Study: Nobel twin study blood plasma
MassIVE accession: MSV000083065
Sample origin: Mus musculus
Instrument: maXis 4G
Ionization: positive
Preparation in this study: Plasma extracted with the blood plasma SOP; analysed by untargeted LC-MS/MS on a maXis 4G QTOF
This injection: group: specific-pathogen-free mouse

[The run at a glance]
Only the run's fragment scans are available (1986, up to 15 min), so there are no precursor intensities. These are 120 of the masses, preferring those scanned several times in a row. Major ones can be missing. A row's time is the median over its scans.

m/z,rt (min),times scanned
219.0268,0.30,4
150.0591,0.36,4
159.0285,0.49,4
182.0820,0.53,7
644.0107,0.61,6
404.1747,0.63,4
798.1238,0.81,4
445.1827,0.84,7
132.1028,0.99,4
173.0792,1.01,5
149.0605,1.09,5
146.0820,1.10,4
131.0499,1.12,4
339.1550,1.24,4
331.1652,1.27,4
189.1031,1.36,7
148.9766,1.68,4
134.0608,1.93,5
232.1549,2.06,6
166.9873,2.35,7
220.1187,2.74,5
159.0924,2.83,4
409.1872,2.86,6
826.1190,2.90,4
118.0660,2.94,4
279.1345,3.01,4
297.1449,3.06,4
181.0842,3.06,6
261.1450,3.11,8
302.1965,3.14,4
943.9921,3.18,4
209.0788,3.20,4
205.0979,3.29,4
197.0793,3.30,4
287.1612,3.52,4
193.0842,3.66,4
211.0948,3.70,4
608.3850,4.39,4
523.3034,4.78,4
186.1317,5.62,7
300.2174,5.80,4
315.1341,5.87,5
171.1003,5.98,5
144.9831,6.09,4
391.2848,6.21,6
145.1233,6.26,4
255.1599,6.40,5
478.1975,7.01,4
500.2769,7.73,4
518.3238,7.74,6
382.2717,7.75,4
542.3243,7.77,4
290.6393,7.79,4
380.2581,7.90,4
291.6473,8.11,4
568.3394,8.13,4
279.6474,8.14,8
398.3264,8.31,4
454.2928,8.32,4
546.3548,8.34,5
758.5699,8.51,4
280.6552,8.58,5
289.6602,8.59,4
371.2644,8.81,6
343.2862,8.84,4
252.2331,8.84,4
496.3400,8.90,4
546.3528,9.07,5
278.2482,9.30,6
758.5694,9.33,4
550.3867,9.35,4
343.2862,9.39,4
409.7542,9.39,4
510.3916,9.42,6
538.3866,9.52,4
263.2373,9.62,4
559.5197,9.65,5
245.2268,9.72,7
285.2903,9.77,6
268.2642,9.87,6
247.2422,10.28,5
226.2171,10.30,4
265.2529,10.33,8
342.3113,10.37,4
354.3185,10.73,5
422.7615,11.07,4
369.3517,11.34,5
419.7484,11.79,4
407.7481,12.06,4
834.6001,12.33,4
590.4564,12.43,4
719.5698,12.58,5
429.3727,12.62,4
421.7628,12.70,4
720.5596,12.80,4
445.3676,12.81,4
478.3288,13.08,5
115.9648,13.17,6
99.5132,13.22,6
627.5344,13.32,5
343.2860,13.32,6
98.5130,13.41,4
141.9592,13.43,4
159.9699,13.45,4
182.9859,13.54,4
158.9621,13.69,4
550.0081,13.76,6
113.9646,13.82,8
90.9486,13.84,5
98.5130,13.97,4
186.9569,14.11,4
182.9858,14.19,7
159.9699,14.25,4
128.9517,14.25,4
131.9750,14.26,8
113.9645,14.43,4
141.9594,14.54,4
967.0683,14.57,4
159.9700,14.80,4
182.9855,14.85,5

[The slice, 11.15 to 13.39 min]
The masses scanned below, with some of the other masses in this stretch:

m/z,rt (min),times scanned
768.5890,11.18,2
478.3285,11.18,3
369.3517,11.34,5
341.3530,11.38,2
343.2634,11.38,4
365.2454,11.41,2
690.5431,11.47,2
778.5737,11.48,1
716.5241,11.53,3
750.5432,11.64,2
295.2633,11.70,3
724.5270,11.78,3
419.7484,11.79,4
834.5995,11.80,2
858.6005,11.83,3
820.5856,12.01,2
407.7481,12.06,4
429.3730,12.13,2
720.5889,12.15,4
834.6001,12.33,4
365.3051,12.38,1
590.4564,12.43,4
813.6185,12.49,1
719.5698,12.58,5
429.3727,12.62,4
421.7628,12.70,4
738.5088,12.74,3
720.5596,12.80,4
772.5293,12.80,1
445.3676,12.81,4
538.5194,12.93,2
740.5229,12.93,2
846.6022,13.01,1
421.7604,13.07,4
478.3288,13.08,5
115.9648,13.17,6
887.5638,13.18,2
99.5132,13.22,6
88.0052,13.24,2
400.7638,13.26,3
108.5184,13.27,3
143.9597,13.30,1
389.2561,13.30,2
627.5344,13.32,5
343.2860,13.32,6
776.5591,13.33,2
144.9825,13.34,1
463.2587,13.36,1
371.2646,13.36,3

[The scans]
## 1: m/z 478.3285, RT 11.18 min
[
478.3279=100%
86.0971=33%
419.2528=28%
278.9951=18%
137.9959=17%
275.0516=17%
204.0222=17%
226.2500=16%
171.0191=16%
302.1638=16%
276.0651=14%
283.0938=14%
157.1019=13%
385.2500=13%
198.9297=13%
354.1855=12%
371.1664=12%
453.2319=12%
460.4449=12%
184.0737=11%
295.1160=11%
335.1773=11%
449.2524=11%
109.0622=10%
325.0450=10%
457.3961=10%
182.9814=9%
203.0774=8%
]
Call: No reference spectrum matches. No confident formula. Small ions: 157.1019 C12H13+, 86.0971 C5H12N+.

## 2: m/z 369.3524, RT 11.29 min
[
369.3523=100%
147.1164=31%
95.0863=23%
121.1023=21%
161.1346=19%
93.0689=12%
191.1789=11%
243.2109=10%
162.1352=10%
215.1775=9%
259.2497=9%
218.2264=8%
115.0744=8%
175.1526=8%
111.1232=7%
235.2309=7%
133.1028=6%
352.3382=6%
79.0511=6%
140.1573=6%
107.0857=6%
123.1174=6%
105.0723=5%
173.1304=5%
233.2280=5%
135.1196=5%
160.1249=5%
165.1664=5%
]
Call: Composition C27H45+; not identified further.

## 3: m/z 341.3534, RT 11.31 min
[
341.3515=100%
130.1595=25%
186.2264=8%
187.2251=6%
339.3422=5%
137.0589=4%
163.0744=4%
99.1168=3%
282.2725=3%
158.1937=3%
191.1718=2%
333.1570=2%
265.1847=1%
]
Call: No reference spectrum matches. No confident formula. Small ions: 130.1595 C8H20N+, 99.1168 C7H15+.

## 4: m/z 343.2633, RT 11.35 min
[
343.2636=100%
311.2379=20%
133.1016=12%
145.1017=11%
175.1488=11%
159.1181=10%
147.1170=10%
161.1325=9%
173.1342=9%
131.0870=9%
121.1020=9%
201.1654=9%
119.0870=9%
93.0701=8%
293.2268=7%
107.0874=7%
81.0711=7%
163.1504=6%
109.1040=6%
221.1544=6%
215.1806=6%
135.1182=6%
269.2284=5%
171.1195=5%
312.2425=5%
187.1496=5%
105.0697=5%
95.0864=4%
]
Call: A weak lead: FA 22:6 methyl ester, C23H34O2, [M+H]+.
Peak formulas, by exact mass: 81.0711 C6H9+ | 93.0701 C7H9+ | 95.0864 C7H11+ | 105.0697 C8H9+ | 119.0870 C9H11+ | 121.1020 C9H13+ | 131.0870 C10H11+ | 133.1016 C10H13+ | 135.1182 C10H15+ | 145.1017 C11H13+ | 147.1170 C11H15+ | 159.1181 C12H15+ | 161.1325 C12H17+ | 173.1342 C13H17+ | 175.1488 C13H19+ | 187.1496 C14H19+ | 201.1654 C15H21+ | 215.1806 C16H23+ | 221.1544 C14H21O2+ | 269.2284 C20H29+ (loss of C3H6O2) | 293.2268 C22H29+ | 311.2379 C22H31O+ (loss of CH4O) | 343.2636 C23H35O2+ (precursor)

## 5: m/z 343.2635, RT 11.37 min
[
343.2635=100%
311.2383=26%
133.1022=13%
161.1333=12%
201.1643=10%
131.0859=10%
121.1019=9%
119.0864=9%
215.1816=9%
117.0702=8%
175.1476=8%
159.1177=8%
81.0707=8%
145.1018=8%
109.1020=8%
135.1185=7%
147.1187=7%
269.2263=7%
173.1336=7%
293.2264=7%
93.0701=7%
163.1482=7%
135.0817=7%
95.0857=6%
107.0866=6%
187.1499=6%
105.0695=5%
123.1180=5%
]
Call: A weak lead: FA 22:6 methyl ester, C23H34O2, [M+H]+.
Peak formulas, by exact mass: 81.0707 C6H9+ | 93.0701 C7H9+ | 95.0857 C7H11+ | 105.0695 C8H9+ | 107.0866 C8H11+ | 109.1020 C8H13+ | 117.0702 C9H9+ | 119.0864 C9H11+ | 121.1019 C9H13+ | 123.1180 C9H15+ | 131.0859 C10H11+ | 133.1022 C10H13+ | 135.0817 C9H11O+ | 135.1185 C10H15+ | 145.1018 C11H13+ | 159.1177 C12H15+ | 161.1333 C12H17+ | 163.1482 C12H19+ | 173.1336 C13H17+ | 187.1499 C14H19+ | 201.1643 C15H21+ | 215.1816 C16H23+ | 293.2264 C22H29+ | 311.2383 C22H31O+ (loss of CH4O) | 343.2635 C23H35O2+ (precursor)

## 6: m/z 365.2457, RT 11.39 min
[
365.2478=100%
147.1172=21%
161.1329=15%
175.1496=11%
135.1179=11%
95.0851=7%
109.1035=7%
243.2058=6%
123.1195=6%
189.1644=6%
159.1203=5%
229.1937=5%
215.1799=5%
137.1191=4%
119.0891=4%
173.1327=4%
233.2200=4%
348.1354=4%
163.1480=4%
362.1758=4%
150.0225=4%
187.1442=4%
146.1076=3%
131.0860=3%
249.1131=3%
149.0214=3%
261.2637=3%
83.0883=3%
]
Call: Comes out with scan 4, and together they fit one molecule, C23H34O2, as [M+H]+ there and [M+Na]+ here. A weak lead: FA 22:6 methyl ester, C23H34O2, [M+Na]+. This ion alone may not settle the call.
Peak formulas, by exact mass: 95.0851 C7H11+ | 131.0860 C10H11+ | 135.1179 C10H15+ | 147.1172 C11H15+ | 161.1329 C12H17+ | 173.1327 C13H17+ | 175.1496 C13H19+ | 189.1644 C14H21+ | 215.1799 C16H23+ | 365.2478 C23H34NaO2+ (precursor)

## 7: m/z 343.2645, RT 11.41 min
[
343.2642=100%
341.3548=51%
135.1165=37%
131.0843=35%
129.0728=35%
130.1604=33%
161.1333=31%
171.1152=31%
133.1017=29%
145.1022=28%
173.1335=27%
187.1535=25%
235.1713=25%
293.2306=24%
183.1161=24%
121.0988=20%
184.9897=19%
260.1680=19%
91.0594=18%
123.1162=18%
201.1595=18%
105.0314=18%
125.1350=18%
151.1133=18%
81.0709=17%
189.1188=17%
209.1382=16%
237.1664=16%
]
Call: Composition C23H35O2+; not identified further. This scan alone may not settle the call. Some main peaks are unassigned, so the spectrum may be mixed.

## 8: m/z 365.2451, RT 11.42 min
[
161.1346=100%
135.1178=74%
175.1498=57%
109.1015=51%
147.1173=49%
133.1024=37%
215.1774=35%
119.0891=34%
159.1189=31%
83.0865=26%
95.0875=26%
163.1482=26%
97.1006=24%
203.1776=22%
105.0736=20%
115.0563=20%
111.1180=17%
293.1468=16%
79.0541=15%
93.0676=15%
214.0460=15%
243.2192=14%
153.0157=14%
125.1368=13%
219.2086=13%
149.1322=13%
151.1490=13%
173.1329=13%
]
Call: Appears at about the same time as scan 4, and the two masses fit one molecule, C23H34O2, as [M+H]+ there and [M+Na]+ here. Without that clue: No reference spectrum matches. No confident formula. Small ions: 173.1329 C13H17+, 163.1482 C12H19+, 151.1490 C11H19+, 147.1173 C11H15+, 135.1178 C10H15+, 133.1024 C10H13+, 111.1180 C8H15+, 109.1015 C8H13+, 83.0865 C6H11+, 79.0541 C6H7+.

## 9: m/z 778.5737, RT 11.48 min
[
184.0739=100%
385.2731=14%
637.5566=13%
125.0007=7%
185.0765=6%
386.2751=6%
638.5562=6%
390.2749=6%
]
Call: Composition C45H81NO7P+; not identified further.
Peak formulas, by exact mass: 125.0007 C2H6O4P+ | 184.0739 C5H15NO4P+ | 385.2731 C18H42O6P+ | 638.5562 C42H72NO3+

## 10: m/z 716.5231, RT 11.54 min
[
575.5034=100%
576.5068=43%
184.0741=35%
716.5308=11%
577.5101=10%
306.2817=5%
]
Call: Composition C39H75NO8P+; not identified further.

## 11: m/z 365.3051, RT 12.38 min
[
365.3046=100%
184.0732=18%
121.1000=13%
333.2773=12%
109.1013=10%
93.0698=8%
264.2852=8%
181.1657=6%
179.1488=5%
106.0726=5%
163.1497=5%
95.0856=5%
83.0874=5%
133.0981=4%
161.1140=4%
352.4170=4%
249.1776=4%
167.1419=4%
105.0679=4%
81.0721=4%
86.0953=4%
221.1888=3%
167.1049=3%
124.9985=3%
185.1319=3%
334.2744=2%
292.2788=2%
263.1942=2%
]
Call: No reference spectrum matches. No confident formula. Small ions: 163.1497 C12H19+, 133.0981 C5H13N2O2+, 109.1013 C8H13+, 95.0856 C7H11+, 93.0698 C7H9+.

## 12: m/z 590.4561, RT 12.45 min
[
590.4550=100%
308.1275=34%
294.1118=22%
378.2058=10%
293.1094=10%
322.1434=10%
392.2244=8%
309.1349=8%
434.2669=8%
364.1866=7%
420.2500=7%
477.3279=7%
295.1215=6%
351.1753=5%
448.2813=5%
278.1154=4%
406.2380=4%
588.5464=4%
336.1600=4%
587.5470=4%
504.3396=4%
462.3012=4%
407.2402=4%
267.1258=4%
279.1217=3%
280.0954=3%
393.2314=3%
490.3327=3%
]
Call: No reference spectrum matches. Formula candidates: C32H65NO6P+ 0.22.

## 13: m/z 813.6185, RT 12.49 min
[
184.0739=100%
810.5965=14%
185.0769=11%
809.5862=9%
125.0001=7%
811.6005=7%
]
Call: Likely the lipid PC 38:3 (C46H86NO8P, [M+H]+). The selected precursor is its M+1 isotope peak.

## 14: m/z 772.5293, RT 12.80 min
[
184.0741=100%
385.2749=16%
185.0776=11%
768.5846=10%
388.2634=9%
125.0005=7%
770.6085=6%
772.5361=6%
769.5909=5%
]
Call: Composition C45H75NO7P+; not identified further. Likely class: Glycerophospholipids. This scan alone may not settle the call.
Peak formulas, by exact mass: 125.0005 C2H6O4P+ | 184.0741 C5H15NO4P+ | 388.2634 C20H39NO4P+ | 772.5361 C45H75NO7P+ (precursor)

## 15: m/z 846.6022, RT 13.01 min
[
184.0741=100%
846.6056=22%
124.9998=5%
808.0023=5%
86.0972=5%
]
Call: C49H85NO8P+; most likely C49H84NO8P as [M+H]+. No structure assigned.
Peak formulas, by exact mass: 86.0972 C5H12N+ | 124.9998 C2H6O4P+ | 184.0741 C5H15NO4P+ | 846.6056 C49H85NO8P+ (precursor)

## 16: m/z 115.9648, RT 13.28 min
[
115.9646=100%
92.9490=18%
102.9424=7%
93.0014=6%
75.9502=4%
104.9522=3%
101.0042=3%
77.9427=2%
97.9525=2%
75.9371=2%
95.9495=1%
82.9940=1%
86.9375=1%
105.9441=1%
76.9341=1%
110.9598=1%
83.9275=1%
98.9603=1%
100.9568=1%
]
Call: Reads as inorganic or metal-containing ion.

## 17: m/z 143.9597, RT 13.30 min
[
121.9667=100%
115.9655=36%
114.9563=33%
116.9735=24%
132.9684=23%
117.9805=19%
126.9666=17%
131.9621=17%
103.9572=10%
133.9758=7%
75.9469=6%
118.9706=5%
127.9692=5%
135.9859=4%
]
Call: Reads as inorganic or metal-containing ion.

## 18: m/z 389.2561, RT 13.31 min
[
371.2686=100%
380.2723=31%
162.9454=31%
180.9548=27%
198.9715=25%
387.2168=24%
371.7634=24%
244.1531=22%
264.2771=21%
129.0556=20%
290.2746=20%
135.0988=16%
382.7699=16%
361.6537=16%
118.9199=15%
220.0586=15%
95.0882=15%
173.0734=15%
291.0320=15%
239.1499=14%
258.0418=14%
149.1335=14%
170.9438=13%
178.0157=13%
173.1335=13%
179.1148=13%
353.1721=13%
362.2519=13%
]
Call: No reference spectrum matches. No confident formula. Small ions: 173.1335 C13H17+, 149.1335 C11H17+, 129.0556 C6H9O3+.

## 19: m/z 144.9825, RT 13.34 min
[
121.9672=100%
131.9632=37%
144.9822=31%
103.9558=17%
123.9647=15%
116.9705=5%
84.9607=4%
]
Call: Reads as inorganic or metal-containing ion.

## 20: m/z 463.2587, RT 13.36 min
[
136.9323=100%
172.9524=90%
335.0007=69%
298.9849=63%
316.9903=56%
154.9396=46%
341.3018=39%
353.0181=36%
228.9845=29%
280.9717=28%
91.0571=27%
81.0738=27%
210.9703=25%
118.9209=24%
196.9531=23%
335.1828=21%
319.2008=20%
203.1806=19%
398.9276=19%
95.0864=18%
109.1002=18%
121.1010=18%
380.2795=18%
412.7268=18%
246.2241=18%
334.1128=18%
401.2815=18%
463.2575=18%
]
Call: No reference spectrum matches. No confident formula. Small ions: 121.1010 C9H13+, 95.0864 C7H11+.

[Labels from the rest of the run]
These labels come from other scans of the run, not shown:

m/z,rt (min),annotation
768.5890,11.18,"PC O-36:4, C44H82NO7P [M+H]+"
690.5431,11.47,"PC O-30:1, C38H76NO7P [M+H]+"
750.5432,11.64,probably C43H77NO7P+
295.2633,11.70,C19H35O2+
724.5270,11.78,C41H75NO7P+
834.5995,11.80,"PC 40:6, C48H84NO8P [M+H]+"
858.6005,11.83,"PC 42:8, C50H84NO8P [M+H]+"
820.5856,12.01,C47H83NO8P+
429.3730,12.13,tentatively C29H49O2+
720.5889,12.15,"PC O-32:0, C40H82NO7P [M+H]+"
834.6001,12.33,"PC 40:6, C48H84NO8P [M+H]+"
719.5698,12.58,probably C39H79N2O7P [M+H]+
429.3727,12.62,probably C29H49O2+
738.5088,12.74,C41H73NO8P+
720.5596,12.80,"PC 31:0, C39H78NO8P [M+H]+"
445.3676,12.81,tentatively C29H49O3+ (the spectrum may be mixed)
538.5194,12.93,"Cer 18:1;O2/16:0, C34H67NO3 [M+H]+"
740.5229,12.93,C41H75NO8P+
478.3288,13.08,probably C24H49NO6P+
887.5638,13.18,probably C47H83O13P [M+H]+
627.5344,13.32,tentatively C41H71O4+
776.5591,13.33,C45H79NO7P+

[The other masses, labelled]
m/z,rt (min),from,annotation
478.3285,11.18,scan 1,unknown
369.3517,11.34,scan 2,probably C27H45+
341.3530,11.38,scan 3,unknown
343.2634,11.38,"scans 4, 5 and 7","tentatively FA 22:6 methyl ester, C23H34O2 [M+H]+"
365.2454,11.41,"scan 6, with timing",probably [M+Na]+ of the molecule that gives 343.2634 (tentatively FA 22:6 methyl ester)
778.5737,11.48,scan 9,C45H81NO7P+
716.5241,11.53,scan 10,probably C39H75NO8P+
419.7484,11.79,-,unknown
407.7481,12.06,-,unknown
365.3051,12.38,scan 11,unknown
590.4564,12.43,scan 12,unknown
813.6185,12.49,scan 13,perhaps an isotope peak of C46H87NO8P+
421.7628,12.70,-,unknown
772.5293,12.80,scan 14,probably C45H75NO7P+
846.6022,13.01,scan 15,probably C49H84NO8P [M+H]+
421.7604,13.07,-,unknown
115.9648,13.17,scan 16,probably an inorganic or metal-containing ion
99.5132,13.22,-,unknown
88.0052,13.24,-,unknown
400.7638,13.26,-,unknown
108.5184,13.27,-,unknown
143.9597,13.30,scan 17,probably an inorganic or metal-containing ion
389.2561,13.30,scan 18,unknown
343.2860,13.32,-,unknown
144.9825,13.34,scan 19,probably an inorganic or metal-containing ion
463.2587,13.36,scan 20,unknown
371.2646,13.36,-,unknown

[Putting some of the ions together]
- At 11.38 min, 2 masses probably come from one molecule, tentatively FA 22:6 methyl ester (C23H34O2): 343.2634 [M+H]+ and 365.2454 [M+Na]+.